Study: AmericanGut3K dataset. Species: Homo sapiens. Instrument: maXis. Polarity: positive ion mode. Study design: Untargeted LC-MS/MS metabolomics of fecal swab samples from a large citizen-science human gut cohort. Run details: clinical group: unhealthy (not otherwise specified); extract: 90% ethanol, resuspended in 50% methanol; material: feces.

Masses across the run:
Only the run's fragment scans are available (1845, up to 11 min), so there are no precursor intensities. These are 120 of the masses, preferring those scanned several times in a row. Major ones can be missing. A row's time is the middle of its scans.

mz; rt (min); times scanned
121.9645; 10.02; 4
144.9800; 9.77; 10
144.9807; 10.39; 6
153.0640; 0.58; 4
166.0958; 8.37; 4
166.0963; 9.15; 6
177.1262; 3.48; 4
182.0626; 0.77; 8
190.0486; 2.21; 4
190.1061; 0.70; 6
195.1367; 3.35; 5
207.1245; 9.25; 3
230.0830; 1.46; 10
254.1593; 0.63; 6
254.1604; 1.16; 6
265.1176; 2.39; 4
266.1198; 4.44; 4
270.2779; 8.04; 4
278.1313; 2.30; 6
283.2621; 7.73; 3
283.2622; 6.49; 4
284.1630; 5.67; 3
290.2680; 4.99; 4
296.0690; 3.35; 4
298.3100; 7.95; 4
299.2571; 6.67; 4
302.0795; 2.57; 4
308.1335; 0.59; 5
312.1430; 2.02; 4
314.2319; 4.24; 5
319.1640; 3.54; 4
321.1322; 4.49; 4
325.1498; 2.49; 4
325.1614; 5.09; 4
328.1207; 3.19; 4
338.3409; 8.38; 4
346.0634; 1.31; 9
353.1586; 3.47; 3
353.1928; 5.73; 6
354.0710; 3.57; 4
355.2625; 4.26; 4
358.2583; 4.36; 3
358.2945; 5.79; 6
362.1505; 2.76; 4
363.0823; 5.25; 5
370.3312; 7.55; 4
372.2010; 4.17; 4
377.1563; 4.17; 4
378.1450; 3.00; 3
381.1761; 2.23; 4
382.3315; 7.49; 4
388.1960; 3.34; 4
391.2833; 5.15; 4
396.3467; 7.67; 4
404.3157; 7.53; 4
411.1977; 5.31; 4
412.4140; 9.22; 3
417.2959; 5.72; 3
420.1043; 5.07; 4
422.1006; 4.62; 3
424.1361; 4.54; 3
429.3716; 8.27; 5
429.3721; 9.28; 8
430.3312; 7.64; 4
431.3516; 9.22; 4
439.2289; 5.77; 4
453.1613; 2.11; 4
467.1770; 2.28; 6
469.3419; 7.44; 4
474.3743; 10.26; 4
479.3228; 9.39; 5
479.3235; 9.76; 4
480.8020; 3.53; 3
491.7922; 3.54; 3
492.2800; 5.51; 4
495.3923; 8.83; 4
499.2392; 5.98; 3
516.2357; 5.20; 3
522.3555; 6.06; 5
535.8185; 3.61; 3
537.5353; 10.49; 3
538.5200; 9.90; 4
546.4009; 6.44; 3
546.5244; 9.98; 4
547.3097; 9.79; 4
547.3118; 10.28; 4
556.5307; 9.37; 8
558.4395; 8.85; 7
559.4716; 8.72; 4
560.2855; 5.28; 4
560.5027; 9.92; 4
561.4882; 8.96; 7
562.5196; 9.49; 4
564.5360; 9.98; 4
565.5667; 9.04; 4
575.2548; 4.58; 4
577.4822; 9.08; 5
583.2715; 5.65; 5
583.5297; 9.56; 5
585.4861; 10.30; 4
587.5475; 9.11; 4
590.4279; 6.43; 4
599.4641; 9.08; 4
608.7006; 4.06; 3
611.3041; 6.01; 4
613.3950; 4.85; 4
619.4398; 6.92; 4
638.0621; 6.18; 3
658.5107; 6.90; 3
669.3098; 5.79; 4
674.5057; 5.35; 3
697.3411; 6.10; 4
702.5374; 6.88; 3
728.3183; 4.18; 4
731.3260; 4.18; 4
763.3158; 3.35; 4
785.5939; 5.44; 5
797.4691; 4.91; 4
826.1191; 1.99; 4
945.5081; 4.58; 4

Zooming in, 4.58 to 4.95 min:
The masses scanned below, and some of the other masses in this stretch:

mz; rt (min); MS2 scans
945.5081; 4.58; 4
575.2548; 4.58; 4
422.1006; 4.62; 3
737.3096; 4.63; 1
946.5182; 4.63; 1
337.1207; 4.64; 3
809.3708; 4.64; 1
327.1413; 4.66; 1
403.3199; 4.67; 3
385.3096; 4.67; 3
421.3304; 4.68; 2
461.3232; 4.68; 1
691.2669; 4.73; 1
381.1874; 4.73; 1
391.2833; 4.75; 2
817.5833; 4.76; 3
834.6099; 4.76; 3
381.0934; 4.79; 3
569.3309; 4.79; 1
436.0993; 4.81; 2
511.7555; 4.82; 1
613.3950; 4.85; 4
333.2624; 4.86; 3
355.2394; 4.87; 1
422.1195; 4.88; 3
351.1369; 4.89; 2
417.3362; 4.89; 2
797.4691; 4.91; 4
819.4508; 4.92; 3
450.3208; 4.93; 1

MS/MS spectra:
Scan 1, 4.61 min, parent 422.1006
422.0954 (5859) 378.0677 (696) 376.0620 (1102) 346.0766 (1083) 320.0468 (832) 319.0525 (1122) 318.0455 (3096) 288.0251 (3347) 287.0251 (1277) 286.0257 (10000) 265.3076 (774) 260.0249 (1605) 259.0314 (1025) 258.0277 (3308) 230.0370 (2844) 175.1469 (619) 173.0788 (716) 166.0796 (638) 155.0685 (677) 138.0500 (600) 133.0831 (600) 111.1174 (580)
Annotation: Likely O-Des[2-aminoethyl]-O-carboxymethyl dehydroamlodipine, CCOC(=O)c1c(COCC(=O)O)nc(C)c(C(=O)OC)c1-c1ccccc1Cl (C20H20ClNO7, [M+H]+). Likely class: Benzene and substituted derivatives.
Possible structures for C20H20ClNO7 [M+H]+ (probability):
  O-Des[2-aminoethyl]-O-carboxymethyl dehydroamlodipine, CCOC(=O)c1c(COCC(=O)O)nc(C)c(C(=O)OC)c1-c1ccccc1Cl: 0.83
  not listed: 0.17
Annotated peaks:
  111.1174 = C8H15+
  155.0685 = C8H11O3+
  173.0788 = C8H13O4+
  230.0370 = C13H9ClNO+
  258.0277 = C14H9ClNO2+
  286.0257 = C15H9ClNO3+
  288.0251 = C11H11ClNO6+
  319.0525 = C13H16ClO7+
  320.0468 = C19H11ClNO2+
  378.0677 = C18H17ClNO6+ (C2H4O lost)
  422.0954 = precursor

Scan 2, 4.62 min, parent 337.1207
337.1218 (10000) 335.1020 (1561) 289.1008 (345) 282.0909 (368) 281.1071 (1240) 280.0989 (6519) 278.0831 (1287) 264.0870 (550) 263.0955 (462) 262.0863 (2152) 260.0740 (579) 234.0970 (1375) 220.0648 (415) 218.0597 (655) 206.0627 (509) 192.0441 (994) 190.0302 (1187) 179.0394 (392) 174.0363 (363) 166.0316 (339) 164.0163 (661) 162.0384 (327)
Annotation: Mass differences fit C2H5NO2 to 262.0863. Tentative formulas, best first: C16H21N2O4S+, score 0.56. Top candidate: [M+H]+ of C16H20N2O4S. Under C16H21N2O4S+: assigned product ions: 289.1008 C15H17N2O2S+, 280.0989 C14H18NO3S+, 278.0831 C14H16NO3S+, 262.0863 C14H16NO2S+, 260.0740 C14H14NO2S+, 206.0627 C11H12NOS+, 190.0302 C10H8NOS+, 174.0363 C10H8NS+, 166.0316 C8H8NOS+, 164.0163 C8H6NOS+.

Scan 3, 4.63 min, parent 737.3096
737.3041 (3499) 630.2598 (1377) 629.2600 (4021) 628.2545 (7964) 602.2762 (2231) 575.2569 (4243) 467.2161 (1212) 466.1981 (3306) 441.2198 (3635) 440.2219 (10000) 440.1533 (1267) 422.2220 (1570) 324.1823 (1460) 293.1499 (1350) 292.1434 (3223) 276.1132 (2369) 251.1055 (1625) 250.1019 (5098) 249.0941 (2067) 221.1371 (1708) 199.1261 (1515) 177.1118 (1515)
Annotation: C39H46FN2O11+; most likely C39H45FN2O11 as [M+H]+. No structure assigned. Likely class: Pyrroles. A better scan would help confirm this.
Annotated peaks:
  249.0941 = C10H17O7+
  250.1019 = C17H13FN+
  422.2220 = C30H29FN+
  737.3041 = precursor

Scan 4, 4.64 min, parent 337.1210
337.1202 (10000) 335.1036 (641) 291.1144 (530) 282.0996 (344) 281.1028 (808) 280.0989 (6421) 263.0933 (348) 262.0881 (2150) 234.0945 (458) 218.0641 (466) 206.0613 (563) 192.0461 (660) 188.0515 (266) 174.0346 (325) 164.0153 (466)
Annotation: Mass differences fit C2H5NO2 to 262.0881. Tentative formulas, best first: C16H21N2O4S+, score 0.88. Top candidate: [M+H]+ of C16H20N2O4S. Under C16H21N2O4S+: peaks explained: 291.1144 C15H19N2O2S+, 280.0989 C14H18NO3S+, 262.0881 C14H16NO2S+, 234.0945 C13H16NOS+, 206.0613 C11H12NOS+, 192.0461 C10H10NOS+, 188.0515 C11H10NS+, 174.0346 C10H8NS+, 164.0153 C8H6NOS+.

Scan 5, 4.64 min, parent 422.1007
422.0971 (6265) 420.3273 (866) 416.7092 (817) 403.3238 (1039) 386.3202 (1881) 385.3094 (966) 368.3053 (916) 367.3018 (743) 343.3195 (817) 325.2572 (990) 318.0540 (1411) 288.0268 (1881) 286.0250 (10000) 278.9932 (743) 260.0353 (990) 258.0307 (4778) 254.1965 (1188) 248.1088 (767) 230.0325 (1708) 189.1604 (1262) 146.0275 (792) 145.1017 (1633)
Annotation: Likely O-Des[2-aminoethyl]-O-carboxymethyl dehydroamlodipine, CCOC(=O)c1c(COCC(=O)O)nc(C)c(C(=O)OC)c1-c1ccccc1Cl (C20H20ClNO7, [M+H]+). Likely class: Benzene and substituted derivatives.
Possible structures for C20H20ClNO7 [M+H]+ (probability):
  O-Des[2-aminoethyl]-O-carboxymethyl dehydroamlodipine, CCOC(=O)c1c(COCC(=O)O)nc(C)c(C(=O)OC)c1-c1ccccc1Cl: 0.85
  not listed: 0.15
Annotated peaks:
  258.0307 = C14H9ClNO2+
  286.0250 = C15H9ClNO3+
  422.0971 = precursor

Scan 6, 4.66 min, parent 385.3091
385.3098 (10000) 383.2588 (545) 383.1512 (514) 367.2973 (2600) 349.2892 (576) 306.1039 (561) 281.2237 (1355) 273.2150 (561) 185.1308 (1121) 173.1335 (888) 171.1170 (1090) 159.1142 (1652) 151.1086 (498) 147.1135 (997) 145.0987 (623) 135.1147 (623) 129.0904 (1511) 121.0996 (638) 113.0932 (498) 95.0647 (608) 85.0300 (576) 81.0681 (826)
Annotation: Tentative composition C26H41O2+.
Annotated peaks:
  81.0681 = C6H9+
  121.0996 = C9H13+
  129.0904 = C7H13O2+
  135.1147 = C10H15+
  145.0987 = C11H13+
  159.1142 = C12H15+
  171.1170 = C13H15+
  185.1308 = C14H17+
  281.2237 = C21H29+
  349.2892 = C26H37+ (2 H2O lost)
  367.2973 = C26H39O+ (H2O lost)
  385.3098 = precursor

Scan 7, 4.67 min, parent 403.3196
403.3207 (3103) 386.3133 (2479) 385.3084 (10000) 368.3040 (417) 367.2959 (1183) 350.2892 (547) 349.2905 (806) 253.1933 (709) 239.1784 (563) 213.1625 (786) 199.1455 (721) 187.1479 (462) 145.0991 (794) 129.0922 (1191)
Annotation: The ion is C26H43O3+. Likely class: Steroids and steroid derivatives.
Annotated peaks:
  145.0991 = C11H13+
  187.1479 = C14H19+
  199.1455 = C15H19+
  213.1625 = C16H21+
  367.2959 = C26H39O+ (2 H2O lost)
  385.3084 = C26H41O2+ (H2O lost)
  403.3207 = precursor

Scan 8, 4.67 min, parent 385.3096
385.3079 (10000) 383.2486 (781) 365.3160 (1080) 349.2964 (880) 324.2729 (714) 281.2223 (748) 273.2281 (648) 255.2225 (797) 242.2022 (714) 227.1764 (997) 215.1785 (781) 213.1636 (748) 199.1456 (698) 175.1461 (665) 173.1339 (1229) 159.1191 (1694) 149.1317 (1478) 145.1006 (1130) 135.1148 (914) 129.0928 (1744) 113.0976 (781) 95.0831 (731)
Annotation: Tentative composition C26H41O2+.

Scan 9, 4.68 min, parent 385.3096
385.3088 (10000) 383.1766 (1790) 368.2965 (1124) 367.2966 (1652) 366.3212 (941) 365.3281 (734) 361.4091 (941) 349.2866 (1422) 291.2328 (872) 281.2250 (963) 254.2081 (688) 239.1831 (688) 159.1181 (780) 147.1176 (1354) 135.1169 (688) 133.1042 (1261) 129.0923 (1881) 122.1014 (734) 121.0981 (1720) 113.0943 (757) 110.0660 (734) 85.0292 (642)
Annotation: Tentative composition C26H41O2+. A better scan would help confirm this.

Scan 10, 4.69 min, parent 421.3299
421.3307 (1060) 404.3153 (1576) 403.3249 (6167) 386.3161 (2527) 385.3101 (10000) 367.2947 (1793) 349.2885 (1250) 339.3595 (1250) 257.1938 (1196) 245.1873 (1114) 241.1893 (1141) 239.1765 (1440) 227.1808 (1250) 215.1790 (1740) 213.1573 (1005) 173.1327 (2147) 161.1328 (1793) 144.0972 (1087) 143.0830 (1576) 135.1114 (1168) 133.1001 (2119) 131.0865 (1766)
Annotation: The ion is C26H45O4+.
Possible structures (probability):
  Obeticholic acid, CCC1C(O)C2C3CCC(C(C)CCC(=O)O)C3(C)CCC2C2(C)CCC(O)CC12 as [M+H]+: 0.22
  CCC1(O)CC2CC(O)CCC2(C)C2CCC3(C)C(C(C)CCC(=O)O)CCC3C21 as [M+H]+: 0.06
  CC(O)C(O)CCC(C)C1CCC2C3C(O)CC4CC(O)CCC4(C)C3CC(O)C12C as [M+H-H2O]+: 0.03
  not listed: 0.69
Annotated peaks:
  133.1001 = C10H13+
  143.0830 = C11H11+
  161.1328 = C12H17+
  173.1327 = C13H17+
  215.1790 = C16H23+
  245.1873 = C17H25O+
  349.2885 = C26H37+
  367.2947 = C26H39O+ (3 H2O lost)
  385.3101 = C26H41O2+ (2 H2O lost)
  421.3307 = precursor

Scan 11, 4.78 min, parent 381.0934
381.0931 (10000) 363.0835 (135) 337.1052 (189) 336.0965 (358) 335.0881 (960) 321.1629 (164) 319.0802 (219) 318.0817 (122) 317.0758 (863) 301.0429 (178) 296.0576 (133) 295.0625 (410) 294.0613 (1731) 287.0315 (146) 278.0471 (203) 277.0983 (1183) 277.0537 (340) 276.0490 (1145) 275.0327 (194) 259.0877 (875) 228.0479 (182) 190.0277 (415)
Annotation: Mass differences fit CH2O2 to 335.0881, CH2O2 + H2O to 317.0758. Tentative formulas, best first: C13H21N2O9S+, score 0.16.

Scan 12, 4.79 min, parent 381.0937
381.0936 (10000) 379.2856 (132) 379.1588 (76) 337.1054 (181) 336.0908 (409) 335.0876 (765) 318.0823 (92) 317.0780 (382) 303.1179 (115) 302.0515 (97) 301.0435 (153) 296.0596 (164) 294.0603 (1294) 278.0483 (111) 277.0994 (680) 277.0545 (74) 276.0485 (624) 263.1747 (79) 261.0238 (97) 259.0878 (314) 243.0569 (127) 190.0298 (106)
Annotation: Mass differences fit CH2O2 to 335.0876, CH2O2 + H2O to 317.0780. Tentative formulas, best first: C13H21N2O9S+, score 0.16.

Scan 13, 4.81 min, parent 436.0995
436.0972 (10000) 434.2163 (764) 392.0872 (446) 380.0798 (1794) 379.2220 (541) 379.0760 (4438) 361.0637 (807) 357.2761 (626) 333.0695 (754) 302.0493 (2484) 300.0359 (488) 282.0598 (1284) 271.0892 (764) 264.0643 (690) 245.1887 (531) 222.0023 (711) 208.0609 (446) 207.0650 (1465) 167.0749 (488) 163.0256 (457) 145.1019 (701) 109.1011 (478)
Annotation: Mass differences fit C2H5NO2 to 361.0637. Low-mass fragments fit 109.1011 C8H13+. Tentative formulas, best first: C19H22N3O5S2+, score 0.09.

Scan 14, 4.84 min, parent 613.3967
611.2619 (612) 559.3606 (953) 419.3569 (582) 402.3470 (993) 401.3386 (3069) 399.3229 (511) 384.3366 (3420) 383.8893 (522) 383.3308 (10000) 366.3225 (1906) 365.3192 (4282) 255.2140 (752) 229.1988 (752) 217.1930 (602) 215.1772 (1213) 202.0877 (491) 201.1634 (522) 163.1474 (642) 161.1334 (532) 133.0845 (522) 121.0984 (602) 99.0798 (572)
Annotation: C33H57O10+; most likely C33H56O10 as [M+H]+. No structure assigned. Likely class: Steroids and steroid derivatives.
Possible structures for C33H56O10 [M+H]+ (probability):
  cholestane-3,7,12,25-tetrol-3-glucuronide, CC(CCCC(C)(C)O)C1CCC2C3C(O)CC4CC(OC5OC(C(=O)O)C(O)C(O)C5O)CCC4(C)C3CC(O)C12C: 0.18
  not listed: 0.82
Annotated peaks:
  99.0798 = C6H11O+
  133.0845 = C6H13O3+
  163.1474 = C12H19+
  201.1634 = C15H21+
  215.1772 = C16H23+
  217.1930 = C16H25+
  383.3308 = C27H43O+
  399.3229 = C27H43O2+
  401.3386 = C27H45O2+
  559.3606 = C33H51O7+ (3 H2O lost)

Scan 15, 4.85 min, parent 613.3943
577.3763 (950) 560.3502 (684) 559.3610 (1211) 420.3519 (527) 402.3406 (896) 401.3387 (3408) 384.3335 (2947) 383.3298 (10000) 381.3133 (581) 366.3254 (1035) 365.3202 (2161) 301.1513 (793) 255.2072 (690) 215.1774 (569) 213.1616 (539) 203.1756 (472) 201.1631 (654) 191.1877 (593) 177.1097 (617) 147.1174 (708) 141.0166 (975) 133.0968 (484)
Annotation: Tentatively cholestane-3,7,12,25-tetrol-3-glucuronide, CC(CCCC(C)(C)O)C1CCC2C3C(O)CC4CC(OC5OC(C(=O)O)C(O)C(O)C5O)CCC4(C)C3CC(O)C12C or a related isomer (C33H56O10, [M+H]+). Likely class: Steroids and steroid derivatives.
Possible structures for C33H56O10 [M+H]+ (probability):
  cholestane-3,7,12,25-tetrol-3-glucuronide, CC(CCCC(C)(C)O)C1CCC2C3C(O)CC4CC(OC5OC(C(=O)O)C(O)C(O)C5O)CCC4(C)C3CC(O)C12C: 0.19
  not listed: 0.81
Annotated peaks:
  141.0166 = C6H5O4+
  177.1097 = C8H17O4+
  201.1631 = C15H21+
  213.1616 = C16H21+
  215.1774 = C16H23+
  255.2072 = C19H27+
  383.3298 = C27H43O+
  401.3387 = C27H45O2+
  559.3610 = C33H51O7+ (3 H2O lost)

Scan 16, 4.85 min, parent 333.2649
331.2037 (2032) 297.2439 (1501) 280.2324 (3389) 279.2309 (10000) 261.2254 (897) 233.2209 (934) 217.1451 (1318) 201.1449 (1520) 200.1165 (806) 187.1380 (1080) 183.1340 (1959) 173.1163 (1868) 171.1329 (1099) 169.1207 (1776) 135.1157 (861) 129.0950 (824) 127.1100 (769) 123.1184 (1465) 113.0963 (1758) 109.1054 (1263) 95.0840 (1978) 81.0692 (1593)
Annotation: C18H37O5+; most likely C18H36O5 as [M+H]+. No structure assigned. A better scan would help confirm this.
Annotated peaks:
  81.0692 = C6H9+
  95.0840 = C7H11+
  113.0963 = C7H13O+
  127.1100 = C8H15O+
  135.1157 = C10H15+
  169.1207 = C10H17O2+
  173.1163 = C9H17O3+
  201.1449 = C11H21O3+
  279.2309 = C18H31O2+ (3 H2O lost)

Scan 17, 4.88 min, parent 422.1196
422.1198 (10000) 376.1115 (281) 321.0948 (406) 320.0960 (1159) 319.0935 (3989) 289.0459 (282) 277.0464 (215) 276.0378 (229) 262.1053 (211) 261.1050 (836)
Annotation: Tentative formulas, best first: C19H24N3O4S2+, score 0.59; C15H24N3O9S+, score 0.23. Top candidate: [M+H]+ of C19H23N3O4S2. Under C19H24N3O4S2+: fragment formulas: 376.1115 C18H22N3O2S2+, 321.0948 C17H21O2S2+, 319.0935 C16H19N2OS2+, 289.0459 C14H13N2OS2+, 277.0464 C13H13N2OS2+.

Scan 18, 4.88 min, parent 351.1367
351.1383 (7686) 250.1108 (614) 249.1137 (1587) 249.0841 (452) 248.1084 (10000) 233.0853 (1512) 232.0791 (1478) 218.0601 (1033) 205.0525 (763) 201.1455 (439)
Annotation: Tentative formulas, best first: C17H23N2O4S+, score 0.42.

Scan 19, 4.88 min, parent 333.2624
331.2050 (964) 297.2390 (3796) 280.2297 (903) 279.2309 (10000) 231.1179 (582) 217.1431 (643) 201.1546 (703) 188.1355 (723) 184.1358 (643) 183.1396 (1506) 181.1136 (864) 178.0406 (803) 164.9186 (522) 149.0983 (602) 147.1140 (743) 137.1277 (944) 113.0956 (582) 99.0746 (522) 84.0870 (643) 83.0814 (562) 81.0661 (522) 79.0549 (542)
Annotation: C18H37O5+; most likely C18H36O5 as [M+H]+. No structure assigned. Likely class: Fatty Acyls.
Possible structures for C18H36O5 [M+H]+ (probability):
  9,10,12-trihydroxyoctadecanoic acid, CCCCCCC(O)CC(O)C(O)CCCCCCCC(=O)O: 0.07
  Isophloionolic acid, O=C(O)CCCCCCCC(O)C(O)CCCCCCCCO: 0.04
  not listed: 0.89
Annotated peaks:
  79.0549 = C6H7+
  113.0956 = C7H13O+
  147.1140 = C11H15+
  217.1431 = C11H21O4+
  279.2309 = C18H31O2+ (3 H2O lost)
  297.2390 = C18H33O3+ (2 H2O lost)

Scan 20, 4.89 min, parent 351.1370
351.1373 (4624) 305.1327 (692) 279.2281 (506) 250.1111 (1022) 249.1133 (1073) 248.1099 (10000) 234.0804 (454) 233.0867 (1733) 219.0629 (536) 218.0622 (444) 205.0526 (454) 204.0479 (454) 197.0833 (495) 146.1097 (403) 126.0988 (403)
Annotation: Tentative formulas, best first: C17H23N2O4S+, score 0.46.

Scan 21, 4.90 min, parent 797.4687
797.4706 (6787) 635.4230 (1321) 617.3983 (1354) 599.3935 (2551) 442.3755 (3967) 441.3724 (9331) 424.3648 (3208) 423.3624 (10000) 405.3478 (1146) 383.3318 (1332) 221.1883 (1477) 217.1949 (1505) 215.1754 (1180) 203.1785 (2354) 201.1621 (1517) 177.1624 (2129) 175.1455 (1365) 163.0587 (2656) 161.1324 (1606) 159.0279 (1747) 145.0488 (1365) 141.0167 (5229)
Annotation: Mass differences fit C6H12O6 to 617.3983. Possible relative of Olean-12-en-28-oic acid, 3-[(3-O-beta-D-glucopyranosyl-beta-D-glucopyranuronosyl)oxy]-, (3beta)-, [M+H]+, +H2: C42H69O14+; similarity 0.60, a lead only.

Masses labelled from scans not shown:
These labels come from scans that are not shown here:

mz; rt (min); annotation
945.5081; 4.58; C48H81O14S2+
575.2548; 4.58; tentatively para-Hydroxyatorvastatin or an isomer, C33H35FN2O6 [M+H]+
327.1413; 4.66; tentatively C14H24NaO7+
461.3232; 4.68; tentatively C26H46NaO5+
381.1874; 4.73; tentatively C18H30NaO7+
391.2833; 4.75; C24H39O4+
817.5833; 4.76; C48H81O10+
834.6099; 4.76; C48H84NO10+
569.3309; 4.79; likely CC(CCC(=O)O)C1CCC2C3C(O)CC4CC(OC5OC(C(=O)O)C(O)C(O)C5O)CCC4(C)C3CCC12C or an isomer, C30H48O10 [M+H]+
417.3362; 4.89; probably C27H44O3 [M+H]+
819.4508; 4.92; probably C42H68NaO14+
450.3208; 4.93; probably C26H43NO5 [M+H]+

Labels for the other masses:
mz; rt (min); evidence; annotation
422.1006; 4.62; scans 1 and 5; likely O-Des[2-aminoethyl]-O-carboxymethyl dehydroamlodipine, C20H20ClNO7 [M+H]+
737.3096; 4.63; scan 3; probably C39H45FN2O11 [M+H]+
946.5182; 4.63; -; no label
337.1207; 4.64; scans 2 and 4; no label
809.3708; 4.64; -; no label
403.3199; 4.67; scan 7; C26H43O3+
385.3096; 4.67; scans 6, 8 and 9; tentatively C26H41O2+
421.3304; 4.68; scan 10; C26H45O4+
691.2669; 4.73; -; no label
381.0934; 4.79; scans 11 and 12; no label
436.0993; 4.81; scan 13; no label
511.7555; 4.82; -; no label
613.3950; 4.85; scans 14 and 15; tentatively cholestane-3,7,12,25-tetrol-3-glucuronide or an isomer, C33H56O10 [M+H]+
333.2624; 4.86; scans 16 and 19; probably C18H36O5 [M+H]+
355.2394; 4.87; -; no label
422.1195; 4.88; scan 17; no label
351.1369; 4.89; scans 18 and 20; no label
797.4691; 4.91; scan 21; no label